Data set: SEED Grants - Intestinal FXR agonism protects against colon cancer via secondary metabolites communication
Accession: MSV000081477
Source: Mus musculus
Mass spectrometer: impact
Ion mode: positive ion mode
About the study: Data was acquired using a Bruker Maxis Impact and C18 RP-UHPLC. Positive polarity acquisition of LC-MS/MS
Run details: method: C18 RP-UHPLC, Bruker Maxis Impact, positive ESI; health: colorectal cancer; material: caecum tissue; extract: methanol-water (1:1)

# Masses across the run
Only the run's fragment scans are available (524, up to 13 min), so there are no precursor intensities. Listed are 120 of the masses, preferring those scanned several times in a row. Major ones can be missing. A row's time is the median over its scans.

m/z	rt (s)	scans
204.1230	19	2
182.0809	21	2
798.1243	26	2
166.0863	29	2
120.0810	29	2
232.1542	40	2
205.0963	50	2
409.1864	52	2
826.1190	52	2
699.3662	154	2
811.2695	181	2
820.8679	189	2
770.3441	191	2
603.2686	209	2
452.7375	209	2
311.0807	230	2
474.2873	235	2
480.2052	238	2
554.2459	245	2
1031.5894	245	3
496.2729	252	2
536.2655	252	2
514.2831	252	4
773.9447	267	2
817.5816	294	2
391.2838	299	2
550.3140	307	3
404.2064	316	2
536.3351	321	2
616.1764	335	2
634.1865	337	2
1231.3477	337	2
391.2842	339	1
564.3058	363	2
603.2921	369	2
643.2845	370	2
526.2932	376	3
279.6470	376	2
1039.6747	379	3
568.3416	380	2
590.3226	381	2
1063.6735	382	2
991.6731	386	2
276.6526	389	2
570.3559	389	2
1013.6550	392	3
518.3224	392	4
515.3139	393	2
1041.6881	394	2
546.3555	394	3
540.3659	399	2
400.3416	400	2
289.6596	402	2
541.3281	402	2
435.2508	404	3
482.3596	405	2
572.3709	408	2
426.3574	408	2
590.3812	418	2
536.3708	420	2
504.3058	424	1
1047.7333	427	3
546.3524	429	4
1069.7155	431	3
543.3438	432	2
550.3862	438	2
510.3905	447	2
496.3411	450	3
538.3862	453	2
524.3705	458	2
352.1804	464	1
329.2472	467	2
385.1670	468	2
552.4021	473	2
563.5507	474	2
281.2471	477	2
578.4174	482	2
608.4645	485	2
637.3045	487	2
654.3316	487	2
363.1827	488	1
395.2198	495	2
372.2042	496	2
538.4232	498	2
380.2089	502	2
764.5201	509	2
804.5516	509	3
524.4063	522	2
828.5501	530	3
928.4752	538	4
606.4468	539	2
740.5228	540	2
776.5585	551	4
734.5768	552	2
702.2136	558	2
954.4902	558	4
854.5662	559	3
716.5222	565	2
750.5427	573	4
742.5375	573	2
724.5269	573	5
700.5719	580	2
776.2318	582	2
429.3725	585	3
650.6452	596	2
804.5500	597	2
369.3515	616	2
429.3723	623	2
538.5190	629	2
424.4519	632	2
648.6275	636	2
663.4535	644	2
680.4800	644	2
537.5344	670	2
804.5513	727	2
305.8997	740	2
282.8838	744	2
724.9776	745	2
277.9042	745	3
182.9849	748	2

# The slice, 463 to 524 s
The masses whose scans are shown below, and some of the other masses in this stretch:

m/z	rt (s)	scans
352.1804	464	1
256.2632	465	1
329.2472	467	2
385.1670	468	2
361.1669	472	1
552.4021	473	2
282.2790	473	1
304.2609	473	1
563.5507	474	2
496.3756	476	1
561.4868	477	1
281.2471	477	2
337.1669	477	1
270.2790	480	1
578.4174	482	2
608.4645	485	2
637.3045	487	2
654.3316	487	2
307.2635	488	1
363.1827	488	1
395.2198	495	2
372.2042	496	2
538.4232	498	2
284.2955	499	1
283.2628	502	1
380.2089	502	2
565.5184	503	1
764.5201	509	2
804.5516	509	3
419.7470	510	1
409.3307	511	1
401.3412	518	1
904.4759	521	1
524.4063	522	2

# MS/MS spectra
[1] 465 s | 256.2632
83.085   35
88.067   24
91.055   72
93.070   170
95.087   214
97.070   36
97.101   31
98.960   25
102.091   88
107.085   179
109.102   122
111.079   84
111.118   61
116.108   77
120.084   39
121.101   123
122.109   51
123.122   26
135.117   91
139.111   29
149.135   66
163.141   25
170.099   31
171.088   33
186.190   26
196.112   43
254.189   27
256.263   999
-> Best ion formula, uncertain: C16H34NO+. (p = 0.67).
Assigned peaks: 256.263 C16H34NO+ (precursor); 139.111 C9H15O+; 135.117 C10H15+; 121.101 C9H13+; 111.118 C8H15+ (loss of C8H19NO); 109.102 C8H13+; 107.085 C8H11+; 102.091 C5H12NO+ (loss of C11H22); 97.101 C7H13+ (loss of C9H21NO); 93.070 C7H9+; 83.085 C6H11+ (loss of C10H23NO)

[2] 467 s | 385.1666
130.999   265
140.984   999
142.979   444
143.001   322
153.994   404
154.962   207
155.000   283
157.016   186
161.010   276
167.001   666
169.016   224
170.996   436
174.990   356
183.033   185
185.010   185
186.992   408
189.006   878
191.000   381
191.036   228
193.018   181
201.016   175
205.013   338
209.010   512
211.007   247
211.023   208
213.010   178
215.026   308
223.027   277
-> Reads as metal adduct ion. (p = 0.65)

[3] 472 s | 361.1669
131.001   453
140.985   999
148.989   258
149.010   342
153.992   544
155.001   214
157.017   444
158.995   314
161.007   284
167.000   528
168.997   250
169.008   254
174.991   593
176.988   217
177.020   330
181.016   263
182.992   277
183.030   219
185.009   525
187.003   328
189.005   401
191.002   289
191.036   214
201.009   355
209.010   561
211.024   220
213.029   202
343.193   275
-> Reads as metal adduct ion. This scan alone may not settle the call. (p = 0.81)

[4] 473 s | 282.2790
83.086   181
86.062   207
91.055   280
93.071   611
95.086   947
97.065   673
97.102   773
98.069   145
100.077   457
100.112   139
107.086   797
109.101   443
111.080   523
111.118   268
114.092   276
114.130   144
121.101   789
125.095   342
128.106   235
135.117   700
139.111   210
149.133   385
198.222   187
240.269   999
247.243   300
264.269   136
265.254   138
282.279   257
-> C18H36NO+; most likely C18H35NO as [M+H]+. No structure assigned. (p = 0.82). Likely class: Fatty Acyls.
Assigned peaks: 282.279 C18H36NO+ (precursor); 264.269 C18H34N+ (loss of H2O); 247.243 C18H31+ (loss of H2O + NH3); 240.269 C16H34N+ (loss of C2H2O); 198.222 C13H28N+ (loss of C5H8O); 149.133 C11H17+; 135.117 C10H15+; 128.106 C7H14NO+ (loss of C11H22); 121.101 C9H13+; 114.092 C6H12NO+ (loss of C12H24); 111.118 C8H15+ (loss of C10H21NO); 111.080 C7H11O+ (loss of C11H25N); 109.101 C8H13+ (loss of C10H23NO); 107.086 C8H11+; 100.112 C6H14N+ (loss of C12H22O); 97.102 C7H13+ (loss of C11H23NO); 97.065 C6H9O+ (loss of C12H27N); 95.086 C7H11+ (loss of C11H25NO); 93.071 C7H9+; 91.055 C7H7+; 83.086 C6H11+ (loss of C12H25NO)

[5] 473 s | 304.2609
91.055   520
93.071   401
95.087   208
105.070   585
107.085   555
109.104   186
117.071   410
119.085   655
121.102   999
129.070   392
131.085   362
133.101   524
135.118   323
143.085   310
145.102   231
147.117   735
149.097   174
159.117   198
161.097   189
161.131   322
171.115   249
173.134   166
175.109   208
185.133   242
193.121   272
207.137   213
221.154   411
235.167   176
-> Comes out with scan 4, and together they fit one molecule, C18H35NO, as [M+H]+ there and [M+Na]+ here. So this ion is probably C18H35NNaO+.

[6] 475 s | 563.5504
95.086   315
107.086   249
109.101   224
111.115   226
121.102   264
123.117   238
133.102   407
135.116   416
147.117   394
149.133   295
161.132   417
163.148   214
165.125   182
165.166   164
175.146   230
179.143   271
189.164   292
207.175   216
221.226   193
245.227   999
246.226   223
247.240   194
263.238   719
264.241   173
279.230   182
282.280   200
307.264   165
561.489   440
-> Comes out with scan 4, and together they fit one molecule, C18H35NO, as [M+H]+ there and [2M+H]+ here. So this ion is probably C36H71N2O2+.
Assigned peaks: 307.264 C20H35O2+; 282.280 C18H36NO+; 245.227 C18H29+; 221.226 C16H29+; 207.175 C14H23O+; 189.164 C14H21+; 179.143 C12H19O+; 163.148 C12H19+; 161.132 C12H17+; 149.133 C11H17+; 147.117 C11H15+; 135.116 C10H15+; 133.102 C10H13+; 123.117 C9H15+; 121.102 C9H13+; 109.101 C8H13+; 107.086 C8H11+; 95.086 C7H11+

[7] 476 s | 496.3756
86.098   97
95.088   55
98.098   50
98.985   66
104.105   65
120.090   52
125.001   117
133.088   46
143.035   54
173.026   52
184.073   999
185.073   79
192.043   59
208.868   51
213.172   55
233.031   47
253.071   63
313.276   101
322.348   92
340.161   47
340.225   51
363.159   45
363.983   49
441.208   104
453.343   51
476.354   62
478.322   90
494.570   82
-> C25H55NO6P+; most likely C25H54NO6P as [M+H]+. No structure assigned. (p = 0.81).
Assigned peaks: 340.225 C15H35NO5P+ (loss of C10H20O); 313.276 C22H35N+•; 192.043 C6H11NO4P+; 184.073 C5H15NO4P+; 98.985 H4O4P+

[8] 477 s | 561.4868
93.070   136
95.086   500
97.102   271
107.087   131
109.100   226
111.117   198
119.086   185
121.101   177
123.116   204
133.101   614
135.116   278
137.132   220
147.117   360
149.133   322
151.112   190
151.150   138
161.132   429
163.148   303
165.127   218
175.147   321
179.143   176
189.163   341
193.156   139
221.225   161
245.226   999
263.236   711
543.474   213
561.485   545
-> Level 3: C36H64O4 | [M+H]+ | *OC(CC=CCCCCCCCC(=O)O)CCCCCC with * = one 18:2 acyl chain or isomer. Double-bond position and branching are not determined.
Assigned peaks: 561.485 C36H65O4+ (precursor); 263.236 C18H31O+; 245.226 C18H29+; 189.163 C14H21+; 179.143 C12H19O+; 165.127 C11H17O+; 163.148 C12H19+; 161.132 C12H17+; 151.112 C10H15O+; 149.133 C11H17+; 147.117 C11H15+

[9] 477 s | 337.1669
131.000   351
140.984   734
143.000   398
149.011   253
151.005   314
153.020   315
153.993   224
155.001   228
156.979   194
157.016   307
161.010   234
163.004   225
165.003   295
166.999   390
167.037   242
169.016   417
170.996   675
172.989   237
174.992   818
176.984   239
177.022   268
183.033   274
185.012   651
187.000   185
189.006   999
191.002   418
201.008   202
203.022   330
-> Reads as metal adduct ion. (p = 0.71)

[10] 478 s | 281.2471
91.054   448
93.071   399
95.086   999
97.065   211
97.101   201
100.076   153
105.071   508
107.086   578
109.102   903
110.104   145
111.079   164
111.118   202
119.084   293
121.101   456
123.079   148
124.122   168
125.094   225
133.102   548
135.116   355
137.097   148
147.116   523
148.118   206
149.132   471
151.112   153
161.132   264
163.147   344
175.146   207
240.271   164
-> Ion formula C18H33O2+; adduct and structure open.

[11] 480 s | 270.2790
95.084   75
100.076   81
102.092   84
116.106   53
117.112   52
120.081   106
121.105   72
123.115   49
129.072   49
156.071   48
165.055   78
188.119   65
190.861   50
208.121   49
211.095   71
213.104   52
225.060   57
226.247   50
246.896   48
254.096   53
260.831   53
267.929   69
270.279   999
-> Best ion formula, uncertain: C17H36NO+.

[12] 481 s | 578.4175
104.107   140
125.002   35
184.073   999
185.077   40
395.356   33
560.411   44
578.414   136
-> [M+H]+ of LPC 22:1, C30H60NO7P (rule-based lipid annotation). The chain is known only by its carbons and double bonds.
Assigned peaks: 578.414 C30H61NO7P+ (precursor); 184.073 C5H15NO4P+; 104.107 C5H14NO+

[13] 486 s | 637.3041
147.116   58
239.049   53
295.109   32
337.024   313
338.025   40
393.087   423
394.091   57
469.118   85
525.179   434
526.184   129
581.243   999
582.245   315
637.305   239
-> Best ion formula, uncertain: C33H51O8P2+. (p = 0.58).
Assigned peaks: 637.305 C33H51O8P2+ (precursor); 581.243 C29H43O8P2+ (loss of C4H8); 525.179 C25H35O8P2+ (loss of C8H16); 469.118 C21H27O8P2+ (loss of C12H24); 393.087 C15H23O8P2+; 337.024 C11H15O8P2+
Chance of each structure for C33H50O8P2 [M+H]+: CC(C)(C)c1ccc(OP2(=O)OCC3(CO2)COP(=O)(Oc2ccc(C(C)(C)C)cc2C(C)(C)C)OC3)c(C(C)(C)C)c1, p=0.47; something else, p=0.53

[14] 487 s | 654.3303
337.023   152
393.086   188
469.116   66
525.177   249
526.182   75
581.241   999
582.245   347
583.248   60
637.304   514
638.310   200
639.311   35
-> Best ion formula, uncertain: C33H54NO8P2+. The call may need more than this one scan. (p = 0.55).
Assigned peaks: 637.304 C33H51O8P2+ (loss of NH3); 581.241 C29H43O8P2+ (loss of C4H11N); 393.086 C15H23O8P2+; 337.023 C11H15O8P2+
Chance of each structure for C33H50O8P2 [M+NH4]+: CC(C)(C)c1ccc(OP2(=O)OCC3(CO2)COP(=O)(Oc2ccc(C(C)(C)C)cc2C(C)(C)C)OC3)c(C(C)(C)C)c1, p=0.30; something else, p=0.70

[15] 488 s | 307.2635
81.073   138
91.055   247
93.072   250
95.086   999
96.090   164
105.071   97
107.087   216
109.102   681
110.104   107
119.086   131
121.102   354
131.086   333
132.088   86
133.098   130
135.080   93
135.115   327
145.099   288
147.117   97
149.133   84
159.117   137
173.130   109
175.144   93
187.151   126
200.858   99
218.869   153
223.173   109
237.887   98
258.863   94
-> Tentatively the lipid FA 20:3 (C20H34O2, [M+H]+). This scan alone may not settle the call. (p = 0.54).
Assigned peaks: 159.117 C12H15+; 149.133 C11H17+ (loss of C9H18O2); 147.117 C11H15+ (loss of C9H20O2); 135.080 C9H11O+ (loss of C11H24O); 131.086 C10H11+; 121.102 C9H13+ (loss of C11H22O2); 119.086 C9H11+ (loss of C11H24O2); 109.102 C8H13+ (loss of C12H22O2); 107.087 C8H11+; 95.086 C7H11+

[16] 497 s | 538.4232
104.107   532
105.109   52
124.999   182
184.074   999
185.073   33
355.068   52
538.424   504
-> Tentatively the lipid LPC O-20:0 (C28H60NO6P, [M+H]+). (p = 0.66).
Assigned peaks: 538.424 C28H61NO6P+ (precursor); 184.074 C5H15NO4P+; 124.999 C2H6O4P+; 104.107 C5H14NO+

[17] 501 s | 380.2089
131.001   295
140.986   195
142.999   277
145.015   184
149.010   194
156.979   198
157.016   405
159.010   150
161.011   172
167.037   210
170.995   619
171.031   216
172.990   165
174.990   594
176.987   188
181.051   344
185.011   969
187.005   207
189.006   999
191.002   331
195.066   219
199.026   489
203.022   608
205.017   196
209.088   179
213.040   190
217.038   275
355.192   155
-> Reads as metal adduct ion. (p = 0.60)

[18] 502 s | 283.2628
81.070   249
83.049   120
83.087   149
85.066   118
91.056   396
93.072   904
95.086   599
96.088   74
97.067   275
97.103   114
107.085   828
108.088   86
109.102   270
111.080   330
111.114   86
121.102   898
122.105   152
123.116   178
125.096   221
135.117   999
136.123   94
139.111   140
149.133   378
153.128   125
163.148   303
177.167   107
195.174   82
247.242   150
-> C18H35O2+; most likely C18H34O2 as [M+H]+. No structure assigned. (p = 0.87). Likely class: Fatty Acyls.
Assigned peaks: 247.242 C18H31+ (loss of 2 H2O); 195.174 C13H23O+ (loss of C5H12O); 153.128 C10H17O+ (loss of C8H18O); 149.133 C11H17+; 139.111 C9H15O+ (loss of C9H20O); 135.117 C10H15+; 125.096 C8H13O+ (loss of C10H22O); 121.102 C9H13+; 111.080 C7H11O+ (loss of C11H24O); 109.102 C8H13+ (loss of C10H22O2); 107.085 C8H11+; 95.086 C7H11+ (loss of C11H24O2); 83.049 C5H7O+; 81.070 C6H9+

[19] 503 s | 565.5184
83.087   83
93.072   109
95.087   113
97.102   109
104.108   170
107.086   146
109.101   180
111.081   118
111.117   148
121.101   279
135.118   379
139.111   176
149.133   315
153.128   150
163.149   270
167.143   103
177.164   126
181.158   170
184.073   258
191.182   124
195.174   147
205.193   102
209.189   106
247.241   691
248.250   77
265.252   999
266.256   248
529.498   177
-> Elutes with scan 18, and the two masses fit one molecule, C18H34O2, as [M+H]+ there and [2M+H]+ here. That would make the ion C36H69O4+.
Assigned peaks: 529.498 C36H65O2+ (loss of 2 H2O); 265.252 C18H33O+; 209.189 C14H25O+; 195.174 C13H23O+; 181.158 C12H21O+; 177.164 C13H21+; 167.143 C11H19O+; 163.149 C12H19+; 153.128 C10H17O+; 149.133 C11H17+; 139.111 C9H15O+; 135.118 C10H15+; 121.101 C9H13+; 111.117 C8H15+; 111.081 C7H11O+; 109.101 C8H13+; 107.086 C8H11+; 97.102 C7H13+

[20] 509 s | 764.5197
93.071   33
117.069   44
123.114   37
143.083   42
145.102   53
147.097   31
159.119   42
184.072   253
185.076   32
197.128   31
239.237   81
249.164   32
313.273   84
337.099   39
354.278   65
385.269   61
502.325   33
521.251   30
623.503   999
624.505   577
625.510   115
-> Ion formula C43H75NO8P+; adduct and structure open. (p = 0.99). Likely class: Glycerophospholipids.
Assigned peaks: 623.503 C41H67O4+ (loss of C2H8NO4P); 354.278 C17H41NO4P+; 239.237 C16H31O+; 145.102 C11H13+; 117.069 C9H9+

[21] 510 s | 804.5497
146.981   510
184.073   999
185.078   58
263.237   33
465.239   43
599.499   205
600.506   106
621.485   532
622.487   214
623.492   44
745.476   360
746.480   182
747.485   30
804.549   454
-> Ion formula C44H80NNaO8P+; adduct and structure open. (p = 0.98). Likely class: Glycerophospholipids.
Assigned peaks: 804.549 C44H80NNaO8P+ (precursor); 745.476 C41H71NaO8P+ (loss of C3H9N); 599.499 C37H68NaO4+; 146.981 C2H5NaO4P+

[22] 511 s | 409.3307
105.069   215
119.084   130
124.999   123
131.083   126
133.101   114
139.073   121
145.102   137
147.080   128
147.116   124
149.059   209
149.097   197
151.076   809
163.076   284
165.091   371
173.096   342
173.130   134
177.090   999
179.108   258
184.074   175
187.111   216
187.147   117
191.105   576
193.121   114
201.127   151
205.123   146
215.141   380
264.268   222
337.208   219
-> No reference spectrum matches. No formula scored well. Fragments with one fitting formula: 145.102 C11H13+, 133.101 C10H13+.

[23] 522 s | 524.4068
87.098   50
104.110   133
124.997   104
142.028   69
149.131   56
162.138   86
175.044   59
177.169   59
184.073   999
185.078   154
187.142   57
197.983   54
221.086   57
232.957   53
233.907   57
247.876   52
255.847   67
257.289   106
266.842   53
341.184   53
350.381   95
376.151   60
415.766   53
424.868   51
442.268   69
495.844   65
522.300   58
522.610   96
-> C27H59NO6P+; most likely C27H58NO6P as [M+H]+. No structure assigned. (p = 0.99). Likely class: Glycerophospholipids.
Assigned peaks: 184.073 C5H15NO4P+
Chance of each structure for C27H58NO6P [M+H]+: Edelfosine, CCCCCCCCCCCCCCCCCCOCC(COP(=O)([O-])OCC[N+](C)(C)C)OC, p=0.47; something else, p=0.53

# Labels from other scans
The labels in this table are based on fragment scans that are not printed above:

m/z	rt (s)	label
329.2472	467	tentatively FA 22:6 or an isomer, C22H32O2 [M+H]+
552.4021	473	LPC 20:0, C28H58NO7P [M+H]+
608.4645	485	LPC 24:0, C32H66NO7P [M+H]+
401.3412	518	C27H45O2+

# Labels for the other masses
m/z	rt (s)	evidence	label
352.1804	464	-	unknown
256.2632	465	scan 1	tentatively C16H34NO+
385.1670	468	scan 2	probably a metal adduct ion
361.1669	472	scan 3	probably a metal adduct ion
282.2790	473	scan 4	probably C18H35NO [M+H]+
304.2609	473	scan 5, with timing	probably [M+Na]+ of the molecule that gives 282.2790 (C18H35NO)
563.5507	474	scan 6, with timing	probably [2M+H]+ of the molecule that gives 282.2790 (C18H35NO)
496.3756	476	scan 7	probably C25H54NO6P [M+H]+
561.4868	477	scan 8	probably C36H64O4 [M+H]+
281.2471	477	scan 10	probably C18H33O2+
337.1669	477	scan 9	probably a metal adduct ion
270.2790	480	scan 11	tentatively C17H36NO+
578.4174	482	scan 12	LPC 22:1, C30H60NO7P [M+H]+
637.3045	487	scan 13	tentatively C33H51O8P2+
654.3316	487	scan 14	tentatively C33H54NO8P2+
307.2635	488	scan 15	tentatively FA 20:3, C20H34O2 [M+H]+
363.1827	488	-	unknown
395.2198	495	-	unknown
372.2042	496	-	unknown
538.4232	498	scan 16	tentatively LPC O-20:0, C28H60NO6P [M+H]+
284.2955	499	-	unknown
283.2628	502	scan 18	probably C18H34O2 [M+H]+
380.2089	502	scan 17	probably a metal adduct ion
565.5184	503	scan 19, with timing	probably [2M+H]+ of the molecule that gives 283.2628 (C18H34O2)
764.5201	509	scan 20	C43H75NO8P+
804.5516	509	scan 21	C44H80NNaO8P+
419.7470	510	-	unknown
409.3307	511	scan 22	unknown
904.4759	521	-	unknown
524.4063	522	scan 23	probably C27H58NO6P [M+H]+

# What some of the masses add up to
- At 473 s, 3 masses probably come from one molecule, C18H35NO: 282.2790 [M+H]+, 304.2609 [M+Na]+ and 563.5507 [2M+H]+.
- At 502 s, 2 masses probably come from one molecule, C18H34O2: 283.2628 [M+H]+ and 565.5184 [2M+H]+.